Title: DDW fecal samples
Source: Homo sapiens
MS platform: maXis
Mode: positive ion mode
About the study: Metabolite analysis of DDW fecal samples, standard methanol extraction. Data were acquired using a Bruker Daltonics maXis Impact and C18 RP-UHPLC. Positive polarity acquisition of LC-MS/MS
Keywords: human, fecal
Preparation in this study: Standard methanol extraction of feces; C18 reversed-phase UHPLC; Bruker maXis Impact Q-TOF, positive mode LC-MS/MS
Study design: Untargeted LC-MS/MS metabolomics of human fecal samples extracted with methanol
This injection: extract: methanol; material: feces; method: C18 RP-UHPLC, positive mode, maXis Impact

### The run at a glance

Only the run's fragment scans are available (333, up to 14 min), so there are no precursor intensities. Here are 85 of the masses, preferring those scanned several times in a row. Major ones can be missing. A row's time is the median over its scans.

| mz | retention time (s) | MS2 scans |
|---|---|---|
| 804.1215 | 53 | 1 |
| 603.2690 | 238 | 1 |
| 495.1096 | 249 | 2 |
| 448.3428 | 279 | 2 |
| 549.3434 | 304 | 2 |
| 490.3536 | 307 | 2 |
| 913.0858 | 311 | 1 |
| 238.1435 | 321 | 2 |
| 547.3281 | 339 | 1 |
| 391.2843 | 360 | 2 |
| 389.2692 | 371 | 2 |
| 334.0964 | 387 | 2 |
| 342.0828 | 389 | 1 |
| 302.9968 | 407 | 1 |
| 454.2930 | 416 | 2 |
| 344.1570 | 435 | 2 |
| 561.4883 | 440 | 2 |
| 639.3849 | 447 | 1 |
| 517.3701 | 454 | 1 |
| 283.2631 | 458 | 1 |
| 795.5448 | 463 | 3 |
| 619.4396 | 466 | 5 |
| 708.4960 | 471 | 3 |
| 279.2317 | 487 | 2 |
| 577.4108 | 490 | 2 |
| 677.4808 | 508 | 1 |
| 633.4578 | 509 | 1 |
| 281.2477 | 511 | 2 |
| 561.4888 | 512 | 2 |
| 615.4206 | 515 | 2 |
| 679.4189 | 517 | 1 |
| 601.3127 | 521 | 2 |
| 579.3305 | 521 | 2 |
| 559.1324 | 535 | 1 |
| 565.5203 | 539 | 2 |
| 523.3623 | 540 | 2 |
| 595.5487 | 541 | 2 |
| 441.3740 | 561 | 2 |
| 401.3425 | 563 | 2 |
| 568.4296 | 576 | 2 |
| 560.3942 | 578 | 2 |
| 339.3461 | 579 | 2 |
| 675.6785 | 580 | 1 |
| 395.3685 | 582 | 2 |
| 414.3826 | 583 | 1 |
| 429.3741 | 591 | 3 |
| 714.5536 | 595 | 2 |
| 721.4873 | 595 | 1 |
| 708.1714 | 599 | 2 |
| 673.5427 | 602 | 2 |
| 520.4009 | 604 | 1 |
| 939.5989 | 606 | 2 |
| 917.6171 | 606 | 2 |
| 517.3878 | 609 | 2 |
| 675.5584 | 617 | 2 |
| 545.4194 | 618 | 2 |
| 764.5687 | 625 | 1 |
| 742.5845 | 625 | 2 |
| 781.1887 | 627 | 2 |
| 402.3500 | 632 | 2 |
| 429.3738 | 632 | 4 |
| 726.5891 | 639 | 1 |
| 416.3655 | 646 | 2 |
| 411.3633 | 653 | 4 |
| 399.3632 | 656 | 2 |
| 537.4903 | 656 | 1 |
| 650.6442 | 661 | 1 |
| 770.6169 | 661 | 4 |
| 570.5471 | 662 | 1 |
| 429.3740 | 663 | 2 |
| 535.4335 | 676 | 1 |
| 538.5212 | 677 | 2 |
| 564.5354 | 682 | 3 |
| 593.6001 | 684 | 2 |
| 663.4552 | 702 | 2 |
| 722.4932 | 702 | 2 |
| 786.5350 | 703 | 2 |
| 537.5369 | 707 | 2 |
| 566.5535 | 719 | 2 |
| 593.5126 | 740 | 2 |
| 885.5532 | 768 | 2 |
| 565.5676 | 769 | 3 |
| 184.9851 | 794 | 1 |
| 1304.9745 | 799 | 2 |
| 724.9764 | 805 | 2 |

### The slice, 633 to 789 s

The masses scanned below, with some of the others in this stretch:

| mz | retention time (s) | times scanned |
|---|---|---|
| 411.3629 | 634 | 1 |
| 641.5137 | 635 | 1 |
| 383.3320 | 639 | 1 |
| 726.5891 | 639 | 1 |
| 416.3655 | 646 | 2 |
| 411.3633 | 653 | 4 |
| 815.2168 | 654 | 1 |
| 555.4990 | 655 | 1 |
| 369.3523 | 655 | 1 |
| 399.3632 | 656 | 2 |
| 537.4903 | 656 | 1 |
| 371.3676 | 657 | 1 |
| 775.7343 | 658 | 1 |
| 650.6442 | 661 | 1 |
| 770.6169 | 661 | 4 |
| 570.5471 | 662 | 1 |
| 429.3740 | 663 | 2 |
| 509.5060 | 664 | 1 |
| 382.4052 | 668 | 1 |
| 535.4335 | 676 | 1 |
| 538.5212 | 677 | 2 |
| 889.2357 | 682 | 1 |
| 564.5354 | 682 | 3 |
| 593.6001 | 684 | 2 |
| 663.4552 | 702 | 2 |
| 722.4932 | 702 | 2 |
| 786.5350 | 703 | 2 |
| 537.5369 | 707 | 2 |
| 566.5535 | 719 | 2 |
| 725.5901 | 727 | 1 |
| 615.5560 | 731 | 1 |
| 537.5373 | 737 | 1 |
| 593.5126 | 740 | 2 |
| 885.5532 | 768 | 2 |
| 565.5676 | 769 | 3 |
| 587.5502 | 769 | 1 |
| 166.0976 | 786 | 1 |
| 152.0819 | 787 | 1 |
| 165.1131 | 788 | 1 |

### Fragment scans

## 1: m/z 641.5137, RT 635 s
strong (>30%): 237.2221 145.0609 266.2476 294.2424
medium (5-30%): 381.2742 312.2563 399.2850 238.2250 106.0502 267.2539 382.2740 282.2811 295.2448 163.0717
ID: Ion C36H69N2O7+, likely [M+H]+ of C36H68N2O7; structure open. (p = 0.99). Class: Carboxylic acids and derivatives.
Ranked candidates for C36H68N2O7 [M+H]+: 21% Topostin D (D640), CCCCCCCCCCCCCC(CC(=O)NCC(=O)NC(CO)C(=O)O)OC(=O)CCCCCCCCCCCC(C)C; 20% CC(C)CCCCCCCCCCCC(=O)OC(CCCCCCCCCCC(C)C)CC(=O)NCC(=O)NC(CO)C(=O)O; 13% NAGlySer 15:0/16:0, CCCCCCCCCCCCCCC(=O)OC(CCCCCCCC)CCCCCCC(=O)NCC(=O)NC(CO)C(=O)O; 46% none of these
Peak formulas, by exact mass: 106.0502: C3H8NO3+; 145.0609: C5H9N2O3+; 163.0717: C5H11N2O4+; 237.2221: C16H29O+; 266.2476: C17H32NO+; 294.2424: C18H32NO2+; 312.2563: C21H32N2+•; 381.2742: C21H37N2O4+; 399.2850: C21H39N2O5+

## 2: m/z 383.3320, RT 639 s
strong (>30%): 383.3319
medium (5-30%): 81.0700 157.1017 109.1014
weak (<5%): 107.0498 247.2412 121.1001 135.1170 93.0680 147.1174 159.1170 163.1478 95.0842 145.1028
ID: Ion formula C27H43O+; adduct and structure open. This scan alone may not settle the call. (p = 0.97).
Ranked candidates: 17% CC(C)CCCC(C)C1CCC2C3=CC=C4CC(=O)CCC4(C)C3CCC21C as [M+H]+; 12% alfacalcidol, C=C1C(=CC=C2CCCC3(C)C2CCC3C(C)CCCC(C)C)CC(O)CC1O as [M+H-H2O]+; 4% C=C1C=CC(O)CC1=CC=C1CCCC2(C)C1CCC2C(C)CCCC(C)C as [M+H]+ (in silico); 67% none of these
Peak formulas, by exact mass: 81.0700: C6H9+; 107.0498: C7H7O+; 109.1014: C8H13+; 121.1001: C9H13+; 135.1170: C10H15+; 147.1174: C11H15+; 157.1017: C12H13+; 159.1170: C12H15+; 163.1478: C12H19+; 247.2412: C18H31+; 383.3319: C27H43O+ precursor

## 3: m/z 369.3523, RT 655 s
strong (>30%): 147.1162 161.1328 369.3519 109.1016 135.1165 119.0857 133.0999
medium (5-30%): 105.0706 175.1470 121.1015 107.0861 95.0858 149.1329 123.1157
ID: Ion formula C27H45+; adduct and structure open. (p = 1.00). Class: Steroids and steroid derivatives.
Peak formulas, by exact mass: 95.0858: C7H11+; 105.0706: C8H9+; 107.0861: C8H11+; 109.1016: C8H13+; 119.0857: C9H11+; 121.1015: C9H13+; 123.1157: C9H15+; 135.1165: C10H15+; 147.1162: C11H15+; 149.1329: C11H17+; 161.1328: C12H17+; 175.1470: C13H19+; 369.3519: C27H45+ precursor

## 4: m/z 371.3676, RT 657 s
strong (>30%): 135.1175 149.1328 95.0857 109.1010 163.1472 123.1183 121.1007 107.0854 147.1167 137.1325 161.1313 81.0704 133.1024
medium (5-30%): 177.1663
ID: Ion formula C27H47+; adduct and structure open. (p = 1.00). Class: Steroids and steroid derivatives.
Peak formulas, by exact mass: 81.0704: C6H9+; 95.0857: C7H11+; 107.0854: C8H11+; 109.1010: C8H13+; 121.1007: C9H13+; 135.1175: C10H15+; 137.1325: C10H17+; 147.1167: C11H15+; 149.1328: C11H17+; 161.1313: C12H17+; 163.1472: C12H19+

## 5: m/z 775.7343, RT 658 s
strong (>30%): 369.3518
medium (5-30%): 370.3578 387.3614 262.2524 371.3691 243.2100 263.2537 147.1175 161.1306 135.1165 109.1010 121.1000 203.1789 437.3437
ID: Fragments with one fitting formula: 147.1175 C11H15+, 135.1165 C10H15+, 109.1010 C8H13+. No confident formula. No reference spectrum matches.

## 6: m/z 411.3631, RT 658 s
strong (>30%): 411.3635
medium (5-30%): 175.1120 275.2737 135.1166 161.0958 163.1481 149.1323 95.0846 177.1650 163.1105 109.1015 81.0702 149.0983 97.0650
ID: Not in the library, but it fragments like a known compound (CC(C)CCCC(C)C1CCC2C3=CC=C4CC(=O)CCC4(C)C3CCC21C) offset by +28.0313 = +C2H4. Formula C29H46O, [M+H]+. The link is tentative.
Peak formulas, by exact mass: 95.0846: C7H11+; 97.0650: C6H9O+; 109.1015: C8H13+; 135.1166: C10H15+; 149.1323: C11H17+; 161.0958: C11H13O+; 163.1105: C11H15O+; 163.1481: C12H19+; 175.1120: C12H15O+; 275.2737: C20H35+; 411.3635: C29H47O+ precursor

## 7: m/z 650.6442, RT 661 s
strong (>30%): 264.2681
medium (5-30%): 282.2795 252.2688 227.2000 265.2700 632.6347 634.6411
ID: Fragments are those of a ceramide. Mass fits Cer 18:1;O2/24:0, C42H83NO3, as [M+H]+.
Peak formulas, by exact mass: 227.2000: C14H27O2+; 252.2688: C17H34N+; 264.2681: C18H34N+; 282.2795: C18H36NO+; 632.6347: C42H82NO2+

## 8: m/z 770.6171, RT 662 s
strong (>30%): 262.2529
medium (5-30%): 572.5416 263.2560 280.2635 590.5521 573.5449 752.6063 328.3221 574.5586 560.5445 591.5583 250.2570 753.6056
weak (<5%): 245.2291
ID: [M+H]+ of HexCer 38:2;O3, C44H83NO9. (p = 0.99).
Peak formulas, by exact mass: 262.2529: C18H32N+; 280.2635: C18H34NO+; 328.3221: C20H42NO2+; 572.5416: C38H70NO2+; 574.5586: C38H72NO2+; 590.5521: C38H72NO3+; 752.6063: C44H82NO8+

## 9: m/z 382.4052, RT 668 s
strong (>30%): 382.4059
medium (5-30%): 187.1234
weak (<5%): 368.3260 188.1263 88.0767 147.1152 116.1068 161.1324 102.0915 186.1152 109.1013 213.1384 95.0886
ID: Fragments with one fitting formula: 161.1324 C12H17+, 109.1013 C8H13+, 88.0767 C4H10NO+. No confident formula. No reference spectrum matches.

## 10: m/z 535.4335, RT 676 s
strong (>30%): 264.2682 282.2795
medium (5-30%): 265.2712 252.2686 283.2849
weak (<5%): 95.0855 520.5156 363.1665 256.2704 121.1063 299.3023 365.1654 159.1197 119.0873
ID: Formula candidates: C28H59N2O7+, score 0.17. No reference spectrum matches.

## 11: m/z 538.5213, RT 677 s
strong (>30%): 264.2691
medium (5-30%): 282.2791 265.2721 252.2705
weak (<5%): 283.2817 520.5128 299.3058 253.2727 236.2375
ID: The fragments point to ceramide: Cer 18:1;O2/16:0, C34H67NO3, [M+H]+.
Peak formulas, by exact mass: 264.2691: C18H34N+; 282.2791: C18H36NO+

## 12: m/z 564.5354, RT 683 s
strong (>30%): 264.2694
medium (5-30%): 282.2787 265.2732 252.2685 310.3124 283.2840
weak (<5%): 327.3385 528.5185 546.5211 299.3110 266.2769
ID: The fragments point to ceramide: Cer 18:1;O2/18:1, C36H69NO3, [M+H]+.
Peak formulas, by exact mass: 252.2685: C17H34N+; 264.2694: C18H34N+; 282.2787: C18H36NO+; 310.3124: C20H40NO+

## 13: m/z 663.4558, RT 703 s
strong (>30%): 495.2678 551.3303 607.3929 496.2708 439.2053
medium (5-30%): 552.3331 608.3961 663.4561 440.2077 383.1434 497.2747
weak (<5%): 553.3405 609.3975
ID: Neutral formula C42H63O4P ([M+H]+); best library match Tris(2,4-di-tert-butylphenyl)phosphate, SMILES O(c1ccc(C(C)(C)C)cc1C(C)(C)C)P(=O)(Oc1ccc(C(C)(C)C)cc1C(C)(C)C)Oc1ccc(C(C)(C)C)cc1C(C)(C)C. Belongs to Organic acids and derivatives / Organic phosphoric acids and derivatives.
Peak formulas, by exact mass: 439.2053: C26H32O4P+; 495.2678: C30H40O4P+; 551.3303: C34H48O4P+; 553.3405: C34H50O4P+; 607.3929: C38H56O4P+; 663.4561: C42H64O4P+ precursor

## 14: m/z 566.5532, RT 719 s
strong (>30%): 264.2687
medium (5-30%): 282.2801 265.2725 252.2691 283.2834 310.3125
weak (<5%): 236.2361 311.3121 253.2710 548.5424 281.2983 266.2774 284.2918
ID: The fragments point to ceramide: Cer 18:1;O2/18:0, C36H71NO3, [M+H]+.
Peak formulas, by exact mass: 252.2691: C17H34N+; 264.2687: C18H34N+; 282.2801: C18H36NO+

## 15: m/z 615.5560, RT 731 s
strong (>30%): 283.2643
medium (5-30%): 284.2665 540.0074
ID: [M+H]+ of C37H74O6; probably CCCCCCCCCCCCCCCC(=O)OCCOCCOCCOCCOCCCCCCCCCCCCC or a near isomer. (p = 0.72).
Peak formulas, by exact mass: 283.2643: C18H35O2+

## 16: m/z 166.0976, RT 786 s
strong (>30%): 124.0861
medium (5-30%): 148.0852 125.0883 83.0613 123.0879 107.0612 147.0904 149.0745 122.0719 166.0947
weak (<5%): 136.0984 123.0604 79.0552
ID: Ion C8H12N3O+, likely [M+H]+ of C8H11N3O; structure open. (p = 0.97).
Peak formulas, by exact mass: 79.0552: C6H7+; 83.0613: C4H7N2+; 107.0612: C6H7N2+; 122.0719: C6H8N3+; 124.0861: C6H10N3+

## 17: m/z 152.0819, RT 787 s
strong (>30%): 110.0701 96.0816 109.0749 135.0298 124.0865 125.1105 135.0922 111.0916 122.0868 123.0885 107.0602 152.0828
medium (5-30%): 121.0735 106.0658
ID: Ion C7H10N3O+, likely [M+H]+ of C7H9N3O; structure open.

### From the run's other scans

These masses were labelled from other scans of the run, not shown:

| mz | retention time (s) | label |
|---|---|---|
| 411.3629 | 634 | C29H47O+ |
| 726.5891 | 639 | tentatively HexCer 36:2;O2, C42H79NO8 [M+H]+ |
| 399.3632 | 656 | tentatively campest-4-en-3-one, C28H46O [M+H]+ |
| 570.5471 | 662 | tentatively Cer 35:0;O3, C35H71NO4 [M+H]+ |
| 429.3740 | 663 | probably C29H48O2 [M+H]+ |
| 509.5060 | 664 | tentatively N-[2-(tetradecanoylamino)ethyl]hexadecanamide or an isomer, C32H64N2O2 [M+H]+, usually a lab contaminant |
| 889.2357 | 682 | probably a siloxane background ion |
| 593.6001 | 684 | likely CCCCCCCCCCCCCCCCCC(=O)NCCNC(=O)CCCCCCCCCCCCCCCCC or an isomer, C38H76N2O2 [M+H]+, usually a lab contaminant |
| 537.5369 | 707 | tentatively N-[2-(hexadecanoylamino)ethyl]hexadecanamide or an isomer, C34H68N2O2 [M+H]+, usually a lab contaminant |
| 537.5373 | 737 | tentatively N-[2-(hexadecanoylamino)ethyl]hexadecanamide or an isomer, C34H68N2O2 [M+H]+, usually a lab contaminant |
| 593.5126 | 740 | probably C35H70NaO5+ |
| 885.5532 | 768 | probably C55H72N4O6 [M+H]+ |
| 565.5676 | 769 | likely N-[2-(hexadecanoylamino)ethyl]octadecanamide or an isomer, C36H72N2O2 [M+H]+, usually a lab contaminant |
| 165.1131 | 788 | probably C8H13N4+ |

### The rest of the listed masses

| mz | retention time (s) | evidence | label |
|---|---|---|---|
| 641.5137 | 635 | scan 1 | probably C36H68N2O7 [M+H]+ |
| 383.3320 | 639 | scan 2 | probably C27H43O+ |
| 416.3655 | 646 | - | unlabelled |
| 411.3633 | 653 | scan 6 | probably C29H46O [M+H]+ |
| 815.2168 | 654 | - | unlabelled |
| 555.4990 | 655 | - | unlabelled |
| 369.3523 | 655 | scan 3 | C27H45+ |
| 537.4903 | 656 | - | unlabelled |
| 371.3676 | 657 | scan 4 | C27H47+ |
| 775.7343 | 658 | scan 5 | unlabelled |
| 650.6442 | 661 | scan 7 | Cer 18:1;O2/24:0, C42H83NO3 [M+H]+ |
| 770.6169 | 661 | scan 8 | HexCer 38:2;O3, C44H83NO9 [M+H]+ |
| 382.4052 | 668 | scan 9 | unlabelled |
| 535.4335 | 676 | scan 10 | unlabelled |
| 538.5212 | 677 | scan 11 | Cer 18:1;O2/16:0, C34H67NO3 [M+H]+ |
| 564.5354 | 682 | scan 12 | Cer 18:1;O2/18:1, C36H69NO3 [M+H]+ |
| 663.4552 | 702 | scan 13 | putatively Tris(2,4-di-tert-butylphenyl)phosphate, C42H63O4P [M+H]+, usually a lab contaminant |
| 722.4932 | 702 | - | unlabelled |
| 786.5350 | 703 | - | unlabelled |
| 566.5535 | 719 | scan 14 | Cer 18:1;O2/18:0, C36H71NO3 [M+H]+ |
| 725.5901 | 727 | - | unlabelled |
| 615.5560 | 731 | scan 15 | likely CCCCCCCCCCCCCCCC(=O)OCCOCCOCCOCCOCCCCCCCCCCCCC or an isomer, C37H74O6 [M+H]+, usually a lab contaminant |
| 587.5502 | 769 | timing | probably [M+Na]+ of the molecule that gives 565.5676 (likely N-[2-(hexadecanoylamino)ethyl]octadecanamide or an isomer), usually a lab contaminant |
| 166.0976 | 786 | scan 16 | probably C8H11N3O [M+H]+ |
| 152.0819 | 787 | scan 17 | probably C7H9N3O [M+H]+ |

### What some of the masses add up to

- At 769 s, 2 masses probably come from one molecule, likely N-[2-(hexadecanoylamino)ethyl]octadecanamide or an isomer (C36H72N2O2), usually a lab contaminant: 565.5676 [M+H]+ and 587.5502 [M+Na]+.